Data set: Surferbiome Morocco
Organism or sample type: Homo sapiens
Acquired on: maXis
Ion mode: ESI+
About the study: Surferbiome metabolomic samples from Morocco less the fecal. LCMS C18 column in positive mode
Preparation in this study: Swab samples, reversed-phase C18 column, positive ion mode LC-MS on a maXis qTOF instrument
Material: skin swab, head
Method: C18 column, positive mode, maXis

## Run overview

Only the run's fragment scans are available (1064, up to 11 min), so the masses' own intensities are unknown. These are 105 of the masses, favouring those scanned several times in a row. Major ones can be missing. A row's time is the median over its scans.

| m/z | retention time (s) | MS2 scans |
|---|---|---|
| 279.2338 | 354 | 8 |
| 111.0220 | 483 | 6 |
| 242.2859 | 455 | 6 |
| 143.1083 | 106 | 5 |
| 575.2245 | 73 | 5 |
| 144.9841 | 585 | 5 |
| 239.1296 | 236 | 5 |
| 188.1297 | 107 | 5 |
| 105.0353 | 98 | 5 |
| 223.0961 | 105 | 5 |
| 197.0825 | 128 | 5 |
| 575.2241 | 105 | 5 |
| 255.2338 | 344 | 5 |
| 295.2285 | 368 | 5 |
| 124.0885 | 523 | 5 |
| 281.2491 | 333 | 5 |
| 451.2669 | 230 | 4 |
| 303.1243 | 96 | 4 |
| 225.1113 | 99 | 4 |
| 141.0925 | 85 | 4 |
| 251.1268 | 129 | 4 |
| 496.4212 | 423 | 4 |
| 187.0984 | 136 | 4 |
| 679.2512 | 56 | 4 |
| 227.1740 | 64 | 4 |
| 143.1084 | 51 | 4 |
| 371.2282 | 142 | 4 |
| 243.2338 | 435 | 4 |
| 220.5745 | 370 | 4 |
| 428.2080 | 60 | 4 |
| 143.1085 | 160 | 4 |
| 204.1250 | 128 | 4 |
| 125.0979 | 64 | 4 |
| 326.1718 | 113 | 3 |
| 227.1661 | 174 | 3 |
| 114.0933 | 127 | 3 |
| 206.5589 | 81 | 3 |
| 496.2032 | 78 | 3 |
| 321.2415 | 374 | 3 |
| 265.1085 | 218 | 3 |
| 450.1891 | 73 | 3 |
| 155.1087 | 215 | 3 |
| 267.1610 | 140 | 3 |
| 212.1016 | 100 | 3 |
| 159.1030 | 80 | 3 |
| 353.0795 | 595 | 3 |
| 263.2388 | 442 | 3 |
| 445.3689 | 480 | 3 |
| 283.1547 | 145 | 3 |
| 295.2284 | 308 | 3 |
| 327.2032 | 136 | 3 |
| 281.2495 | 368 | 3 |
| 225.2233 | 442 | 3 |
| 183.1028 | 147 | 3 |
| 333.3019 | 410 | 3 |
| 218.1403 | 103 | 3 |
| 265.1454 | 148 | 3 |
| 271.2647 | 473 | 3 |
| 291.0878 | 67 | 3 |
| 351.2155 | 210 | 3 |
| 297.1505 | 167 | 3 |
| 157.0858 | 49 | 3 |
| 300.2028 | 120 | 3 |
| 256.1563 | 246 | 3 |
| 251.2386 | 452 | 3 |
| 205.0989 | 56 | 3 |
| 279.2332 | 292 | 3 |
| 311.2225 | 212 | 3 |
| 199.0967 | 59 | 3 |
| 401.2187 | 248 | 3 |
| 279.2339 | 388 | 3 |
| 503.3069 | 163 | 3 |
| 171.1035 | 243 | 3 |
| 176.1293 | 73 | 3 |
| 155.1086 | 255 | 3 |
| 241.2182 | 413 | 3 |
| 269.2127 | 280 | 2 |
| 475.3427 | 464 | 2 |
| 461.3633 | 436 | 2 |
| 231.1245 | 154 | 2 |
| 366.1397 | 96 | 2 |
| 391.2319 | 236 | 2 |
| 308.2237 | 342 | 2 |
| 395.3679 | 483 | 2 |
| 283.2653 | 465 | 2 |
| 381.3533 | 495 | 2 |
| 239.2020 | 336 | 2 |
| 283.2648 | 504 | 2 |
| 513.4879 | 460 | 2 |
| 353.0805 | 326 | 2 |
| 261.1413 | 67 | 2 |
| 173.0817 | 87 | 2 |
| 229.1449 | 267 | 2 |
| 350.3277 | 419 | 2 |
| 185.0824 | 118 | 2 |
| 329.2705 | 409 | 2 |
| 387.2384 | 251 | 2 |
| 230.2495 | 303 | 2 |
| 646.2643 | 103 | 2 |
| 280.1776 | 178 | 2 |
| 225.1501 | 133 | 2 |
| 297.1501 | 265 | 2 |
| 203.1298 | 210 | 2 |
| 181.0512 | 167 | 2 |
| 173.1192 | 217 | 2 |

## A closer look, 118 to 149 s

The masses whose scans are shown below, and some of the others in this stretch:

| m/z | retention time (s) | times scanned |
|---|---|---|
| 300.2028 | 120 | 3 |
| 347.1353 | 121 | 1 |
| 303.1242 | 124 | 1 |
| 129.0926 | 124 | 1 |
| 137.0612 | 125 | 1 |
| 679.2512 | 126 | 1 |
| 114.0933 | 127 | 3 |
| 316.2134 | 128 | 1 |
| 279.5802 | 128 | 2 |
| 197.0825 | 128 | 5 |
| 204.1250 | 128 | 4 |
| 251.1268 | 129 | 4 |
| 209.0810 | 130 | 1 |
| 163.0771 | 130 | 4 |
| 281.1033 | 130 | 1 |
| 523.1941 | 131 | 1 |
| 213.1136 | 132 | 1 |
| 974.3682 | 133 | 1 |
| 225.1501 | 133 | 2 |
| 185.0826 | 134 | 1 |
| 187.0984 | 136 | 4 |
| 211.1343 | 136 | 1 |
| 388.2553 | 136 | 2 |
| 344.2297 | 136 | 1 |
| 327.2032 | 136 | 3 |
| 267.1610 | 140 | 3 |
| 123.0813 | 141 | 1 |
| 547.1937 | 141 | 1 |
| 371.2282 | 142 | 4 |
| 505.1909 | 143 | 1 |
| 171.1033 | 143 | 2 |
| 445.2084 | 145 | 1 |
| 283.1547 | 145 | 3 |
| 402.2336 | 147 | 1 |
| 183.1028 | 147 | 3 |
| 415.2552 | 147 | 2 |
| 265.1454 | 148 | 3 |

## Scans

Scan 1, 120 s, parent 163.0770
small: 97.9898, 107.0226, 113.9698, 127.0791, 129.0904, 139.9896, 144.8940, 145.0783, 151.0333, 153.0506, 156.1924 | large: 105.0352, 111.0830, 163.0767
Ion formula probably C10H11O2+. This scan alone may not settle the call.

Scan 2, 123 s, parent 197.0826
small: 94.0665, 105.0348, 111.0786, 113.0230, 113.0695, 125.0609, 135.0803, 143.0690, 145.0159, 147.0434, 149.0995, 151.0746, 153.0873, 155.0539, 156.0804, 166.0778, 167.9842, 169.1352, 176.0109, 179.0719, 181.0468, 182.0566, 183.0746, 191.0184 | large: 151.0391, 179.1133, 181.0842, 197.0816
Ion formula probably C10H13O4+.

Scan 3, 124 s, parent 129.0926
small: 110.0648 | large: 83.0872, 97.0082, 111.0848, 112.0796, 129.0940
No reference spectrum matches. No confident formula. Neutral losses: CH2O2 to 83.0872. By mass alone: 83.0872 C6H11+.

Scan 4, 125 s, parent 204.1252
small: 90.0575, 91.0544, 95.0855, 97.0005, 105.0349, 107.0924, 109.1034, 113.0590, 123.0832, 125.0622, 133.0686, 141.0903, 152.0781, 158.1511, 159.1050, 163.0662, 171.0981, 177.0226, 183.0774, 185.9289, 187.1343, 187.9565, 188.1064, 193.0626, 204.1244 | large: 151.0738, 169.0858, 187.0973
Ion formula probably C9H18NO4+. (p = 0.81).
Annotated peaks: 90.0575 = C3H8NO2+; 91.0544 = C7H7+; 95.0855 = C7H11+; 105.0349 = C7H5O+; 109.1034 = C8H13+ (CH5NO4 lost); 113.0590 = C6H9O2+ (C3H9NO2 lost); 123.0832 = C8H11O+; 125.0622 = C7H9O2+; 169.0858 = C9H13O3+ (H2O + NH3 lost); 187.0973 = C9H15O4+ (NH3 lost); 204.1244 = precursor

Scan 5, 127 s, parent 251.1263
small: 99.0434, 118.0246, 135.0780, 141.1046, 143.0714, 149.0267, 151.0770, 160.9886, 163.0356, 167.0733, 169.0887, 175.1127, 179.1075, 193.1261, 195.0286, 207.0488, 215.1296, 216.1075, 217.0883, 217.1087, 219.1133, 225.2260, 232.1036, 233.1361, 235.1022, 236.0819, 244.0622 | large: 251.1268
Ion formula probably C12H20NaO4+. Another ion of the same compound would help confirm this.

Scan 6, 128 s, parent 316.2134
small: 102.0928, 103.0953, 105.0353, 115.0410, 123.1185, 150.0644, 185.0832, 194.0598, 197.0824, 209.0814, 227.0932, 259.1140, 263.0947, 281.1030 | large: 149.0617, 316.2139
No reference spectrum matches. Candidate ion formulas, none certain: C16H30NO5+, score 0.56. Top candidate: [M+H]+ of C16H29NO5. If C16H30NO5+: peaks explained: 149.0617 C9H9O2+, 123.1185 C9H15+, 105.0353 C7H5O+, 102.0928 C5H12NO+.

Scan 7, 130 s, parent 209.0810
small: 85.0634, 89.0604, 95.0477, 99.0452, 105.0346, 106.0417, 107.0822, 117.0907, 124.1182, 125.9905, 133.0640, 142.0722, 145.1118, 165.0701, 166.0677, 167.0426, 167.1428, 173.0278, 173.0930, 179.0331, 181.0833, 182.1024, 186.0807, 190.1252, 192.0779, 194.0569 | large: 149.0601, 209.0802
Ion formula probably C11H13O4+. This scan alone may not settle the call.

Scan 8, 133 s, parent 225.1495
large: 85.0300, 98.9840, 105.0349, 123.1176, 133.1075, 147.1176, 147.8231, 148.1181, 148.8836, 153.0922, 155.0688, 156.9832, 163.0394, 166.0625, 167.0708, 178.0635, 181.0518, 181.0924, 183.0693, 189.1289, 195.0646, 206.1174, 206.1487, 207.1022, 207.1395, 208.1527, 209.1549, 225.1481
Ion formula probably C13H21O3+. Much of the strong signal is not assigned to this ion.

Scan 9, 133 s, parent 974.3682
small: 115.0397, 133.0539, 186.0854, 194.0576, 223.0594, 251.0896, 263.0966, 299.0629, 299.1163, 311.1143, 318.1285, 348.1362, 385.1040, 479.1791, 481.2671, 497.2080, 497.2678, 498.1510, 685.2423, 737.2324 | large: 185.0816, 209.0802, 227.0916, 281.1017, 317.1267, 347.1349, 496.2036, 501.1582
[2M+NH4]+ of C20H30O13; probably Kelampayoside A, COc1cc(OC2OC(COC3OCC(O)(CO)C3O)C(O)C(O)C2O)cc(OC)c1OC or a near isomer. (p = 0.78). Likely class: Organooxygen compounds. Another ion of the same compound would help confirm this.
Annotated peaks: 115.0397 = C5H7O3+; 185.0816 = C9H13O4+; 227.0916 = C11H15O5+; 251.0896 = C20H11+; 281.1017 = C14H17O6+; 299.0629 = C9H15O11+; 299.1163 = C14H19O7+; 311.1143 = C15H19O7+; 317.1267 = C14H21O8+; 347.1349 = C15H23O9+; 685.2423 = C24H45O22+; 737.2324 = C23H45O26+

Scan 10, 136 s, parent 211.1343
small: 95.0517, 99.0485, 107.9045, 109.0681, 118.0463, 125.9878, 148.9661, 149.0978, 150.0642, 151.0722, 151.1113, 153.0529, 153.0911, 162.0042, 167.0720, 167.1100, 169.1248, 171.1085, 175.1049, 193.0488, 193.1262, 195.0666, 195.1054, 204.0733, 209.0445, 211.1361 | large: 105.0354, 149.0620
Composition C12H19O3+; not identified further. (p = 0.98).
Annotated peaks: 95.0517 = C6H7O+; 105.0354 = C7H5O+; 149.0620 = C9H9O2+; 149.0978 = C10H13O+ (C2H6O2 lost); 151.1113 = C10H15O+ (C2H4O2 lost); 153.0911 = C9H13O2+ (C3H6O lost); 167.0720 = C9H11O3+ (C3H8 lost); 169.1248 = C10H17O2+ (C2H2O lost); 195.1054 = C11H15O3+ (CH4 lost); 211.1361 = precursor

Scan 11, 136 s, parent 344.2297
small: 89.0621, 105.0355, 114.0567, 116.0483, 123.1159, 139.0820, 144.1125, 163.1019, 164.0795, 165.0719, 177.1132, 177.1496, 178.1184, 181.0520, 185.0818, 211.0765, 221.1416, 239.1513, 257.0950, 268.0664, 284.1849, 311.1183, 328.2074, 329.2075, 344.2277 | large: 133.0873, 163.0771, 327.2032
[M+NH4]+ of C14H30O8, probably heptaethylene glycol, OCCOCCOCCOCCOCCOCCOCCO. (p = 0.90). Likely class: Organooxygen compounds.
Annotated peaks: 105.0355 = C7H5O+; 133.0873 = C6H13O3+ (*CCOCCOCCO); 163.0771 = C10H11O2+; 177.1132 = C8H17O4+ (*CCOCCOCCOCCO); 185.0818 = C9H13O4+; 327.2032 = C14H31O8+ (NH3 lost); 344.2277 = precursor
Structure candidates for C14H30O8 [M+NH4]+, most likely first: heptaethylene glycol, OCCOCCOCCOCCOCCOCCOCCO 0.90; other 0.10

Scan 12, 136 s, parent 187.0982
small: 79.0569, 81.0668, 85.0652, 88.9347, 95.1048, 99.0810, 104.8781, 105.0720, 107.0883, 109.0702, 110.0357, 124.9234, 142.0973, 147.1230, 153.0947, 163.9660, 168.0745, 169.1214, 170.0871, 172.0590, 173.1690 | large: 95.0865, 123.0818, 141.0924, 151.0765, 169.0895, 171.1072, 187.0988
C9H15O4+; most likely C9H14O4 as [M+H]+. No structure assigned.

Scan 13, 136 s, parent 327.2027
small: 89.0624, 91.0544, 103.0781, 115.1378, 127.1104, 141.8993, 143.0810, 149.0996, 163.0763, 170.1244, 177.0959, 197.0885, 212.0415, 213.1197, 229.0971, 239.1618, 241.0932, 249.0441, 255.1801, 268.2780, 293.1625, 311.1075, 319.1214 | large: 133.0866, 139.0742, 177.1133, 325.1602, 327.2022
Appears at about the same time as scan 11, and the two masses fit one molecule, C14H30O8, as [M+NH4]+ there and [M+H]+ here. [M+H]+ of C14H30O8; best candidate, uncertain: heptaethylene glycol, OCCOCCOCCOCCOCCOCCOCCO.

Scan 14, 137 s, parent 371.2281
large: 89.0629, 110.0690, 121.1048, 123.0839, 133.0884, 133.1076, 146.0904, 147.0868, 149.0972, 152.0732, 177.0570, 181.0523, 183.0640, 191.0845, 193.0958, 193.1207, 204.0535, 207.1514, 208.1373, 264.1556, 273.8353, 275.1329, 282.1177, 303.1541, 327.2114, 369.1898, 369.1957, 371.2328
Ion formula probably C16H35O9+. This scan alone may not settle the call. Much of the strong signal is not assigned to this ion.

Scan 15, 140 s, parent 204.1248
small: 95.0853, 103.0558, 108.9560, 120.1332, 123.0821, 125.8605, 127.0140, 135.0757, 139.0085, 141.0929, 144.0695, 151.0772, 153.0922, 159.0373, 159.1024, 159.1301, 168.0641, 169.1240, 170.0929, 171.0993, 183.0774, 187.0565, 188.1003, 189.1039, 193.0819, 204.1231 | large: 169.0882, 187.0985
C9H18NO4+; most likely C9H14O4 as [M+NH4]+. No structure assigned. (p = 0.93).
Annotated peaks: 95.0853 = C7H11+; 123.0821 = C8H11O+; 141.0929 = C8H13O2+ (CH5NO2 lost); 151.0772 = C9H11O2+ (2 H2O + NH3 lost); 159.1024 = C8H15O3+ (CH3NO lost); 169.0882 = C9H13O3+ (H2O + NH3 lost); 187.0985 = C9H15O4+ (NH3 lost); 204.1231 = precursor
Structure candidates for C9H14O4 [M+NH4]+, most likely first: 5-(2-Methylpropyl)tetrahydro-2-oxo-3-furancarboxylic acid, CC(C)CC1CC(C(=O)O)C(=O)O1 0.12; 5-Butyltetrahydro-2-oxo-3-furancarboxylic acid, CCCCC1CC(C(=O)O)C(=O)O1 0.05; 3-(Carboxymethyl)-2,2-dimethylcyclobutanecarboxylic acid, CC1(C)C(CC(=O)O)CC1C(=O)O 0.03; 4-butyl-5-oxooxolane-2-carboxylic acid, CCCCC1CC(C(=O)O)OC1=O 0.03; other 0.77

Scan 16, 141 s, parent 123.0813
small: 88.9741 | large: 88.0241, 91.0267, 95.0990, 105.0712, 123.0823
C8H11O+; most likely C8H10O as [M+H]+. No structure assigned.

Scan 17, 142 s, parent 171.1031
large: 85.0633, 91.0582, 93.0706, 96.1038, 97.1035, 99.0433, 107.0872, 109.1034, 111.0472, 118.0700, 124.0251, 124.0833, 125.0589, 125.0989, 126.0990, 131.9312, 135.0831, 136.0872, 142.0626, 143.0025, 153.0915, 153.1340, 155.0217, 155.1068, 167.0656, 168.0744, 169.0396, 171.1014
Ion formula probably C9H15O3+.

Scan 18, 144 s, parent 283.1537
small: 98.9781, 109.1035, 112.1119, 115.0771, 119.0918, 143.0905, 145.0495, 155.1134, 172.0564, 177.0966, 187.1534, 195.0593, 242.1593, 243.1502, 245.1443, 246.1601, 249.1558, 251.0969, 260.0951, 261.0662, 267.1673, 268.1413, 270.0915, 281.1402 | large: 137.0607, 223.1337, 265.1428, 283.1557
Ion formula probably C15H23O5+. This scan alone may not settle the call. Much of the strong signal is not assigned to this ion.

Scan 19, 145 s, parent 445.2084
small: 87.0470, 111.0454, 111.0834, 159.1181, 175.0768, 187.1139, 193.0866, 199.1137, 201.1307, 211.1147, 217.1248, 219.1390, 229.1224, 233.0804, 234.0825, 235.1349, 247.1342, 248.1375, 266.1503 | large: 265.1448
[M+H]+ of C21H32O10; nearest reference CC(C=CC1(O)C2(C)COC1(C)CC(OC1OC(CO)C(O)C(O)C1O)C2)=CC(=O)O, or a close isomer. Belongs to Prenol lipids.
Annotated peaks: 111.0454 = C6H7O2+; 187.1139 = C13H15O+; 193.0866 = C11H13O3+; 199.1137 = C14H15O+; 211.1147 = C15H15O+; 217.1248 = C14H17O2+; 229.1224 = C15H17O2+; 235.1349 = C14H19O3+; 247.1342 = C15H19O3+; 265.1448 = C15H21O4+

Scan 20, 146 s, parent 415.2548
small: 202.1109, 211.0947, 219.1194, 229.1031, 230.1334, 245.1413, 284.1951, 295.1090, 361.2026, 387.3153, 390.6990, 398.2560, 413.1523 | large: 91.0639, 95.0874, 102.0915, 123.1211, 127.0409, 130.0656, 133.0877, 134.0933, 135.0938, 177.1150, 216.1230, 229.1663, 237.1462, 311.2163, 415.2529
Ion formula probably C18H39O10+. This scan alone may not settle the call. Much of the strong signal is not assigned to this ion.

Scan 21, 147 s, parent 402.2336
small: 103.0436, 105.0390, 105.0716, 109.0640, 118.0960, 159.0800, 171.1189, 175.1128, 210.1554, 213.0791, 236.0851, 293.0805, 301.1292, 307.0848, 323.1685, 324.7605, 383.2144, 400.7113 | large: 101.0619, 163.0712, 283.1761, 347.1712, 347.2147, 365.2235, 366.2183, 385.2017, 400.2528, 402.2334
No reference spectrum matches. No confident formula. By mass alone: 101.0619 C5H9O2+.

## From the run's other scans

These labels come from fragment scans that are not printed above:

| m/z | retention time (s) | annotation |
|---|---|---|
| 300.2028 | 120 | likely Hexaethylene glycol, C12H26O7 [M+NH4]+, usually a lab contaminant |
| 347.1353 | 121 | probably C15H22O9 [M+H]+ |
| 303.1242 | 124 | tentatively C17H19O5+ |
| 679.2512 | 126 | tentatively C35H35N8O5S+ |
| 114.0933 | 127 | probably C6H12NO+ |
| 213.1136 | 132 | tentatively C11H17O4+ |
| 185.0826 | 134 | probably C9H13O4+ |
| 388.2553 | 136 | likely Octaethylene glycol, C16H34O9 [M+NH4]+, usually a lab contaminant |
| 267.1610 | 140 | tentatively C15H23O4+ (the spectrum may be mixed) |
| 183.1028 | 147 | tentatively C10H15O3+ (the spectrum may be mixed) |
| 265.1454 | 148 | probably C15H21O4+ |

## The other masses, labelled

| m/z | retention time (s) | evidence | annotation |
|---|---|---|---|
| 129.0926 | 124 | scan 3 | no label |
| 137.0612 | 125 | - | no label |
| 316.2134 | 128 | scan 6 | no label |
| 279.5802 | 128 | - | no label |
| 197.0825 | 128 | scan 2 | tentatively C10H13O4+ |
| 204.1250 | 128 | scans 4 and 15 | probably C9H14O4 [M+NH4]+ |
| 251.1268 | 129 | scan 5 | tentatively C12H20NaO4+ |
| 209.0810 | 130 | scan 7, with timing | tentatively C11H13O4+, though it may just be [M+Na]+ of the molecule that gives 204.1250 (C9H14O4) |
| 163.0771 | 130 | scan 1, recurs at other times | tentatively C10H11O2+ (perhaps background, or a peak's tail) |
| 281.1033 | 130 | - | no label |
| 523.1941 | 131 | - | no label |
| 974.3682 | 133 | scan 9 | likely Kelampayoside A or an isomer, C20H30O13 [2M+NH4]+ |
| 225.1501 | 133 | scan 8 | tentatively C13H21O3+ (the spectrum may be mixed) |
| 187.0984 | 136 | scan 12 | probably C9H14O4 [M+H]+ |
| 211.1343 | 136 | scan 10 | C12H19O3+ |
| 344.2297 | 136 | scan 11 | likely heptaethylene glycol, C14H30O8 [M+NH4]+, usually a lab contaminant |
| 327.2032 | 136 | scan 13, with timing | probably [M+H]+ of the molecule that gives 344.2297 (likely heptaethylene glycol), usually a lab contaminant |
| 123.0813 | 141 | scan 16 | probably C8H10O [M+H]+ |
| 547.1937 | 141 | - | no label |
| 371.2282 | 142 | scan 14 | tentatively C16H35O9+ (the spectrum may be mixed), in a PEG-type series, so probably a contaminant |
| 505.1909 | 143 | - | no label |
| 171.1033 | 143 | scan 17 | tentatively C9H15O3+ |
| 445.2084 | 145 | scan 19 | tentatively CC(C=CC1(O)C2(C)COC1(C)CC(OC1OC(CO)C(O)C(O)C1O)C2)=CC(=O)O or an isomer, C21H32O10 [M+H]+ |
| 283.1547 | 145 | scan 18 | tentatively C15H23O5+ (the spectrum may be mixed) |
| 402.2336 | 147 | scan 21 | no label |
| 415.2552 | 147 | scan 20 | tentatively C18H39O10+ (the spectrum may be mixed), in a PEG-type series, so probably a contaminant |

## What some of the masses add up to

- At 136 s, 2 masses probably come from one molecule, likely heptaethylene glycol (C14H30O8), usually a lab contaminant: 344.2297 [M+NH4]+ and 327.2032 [M+H]+.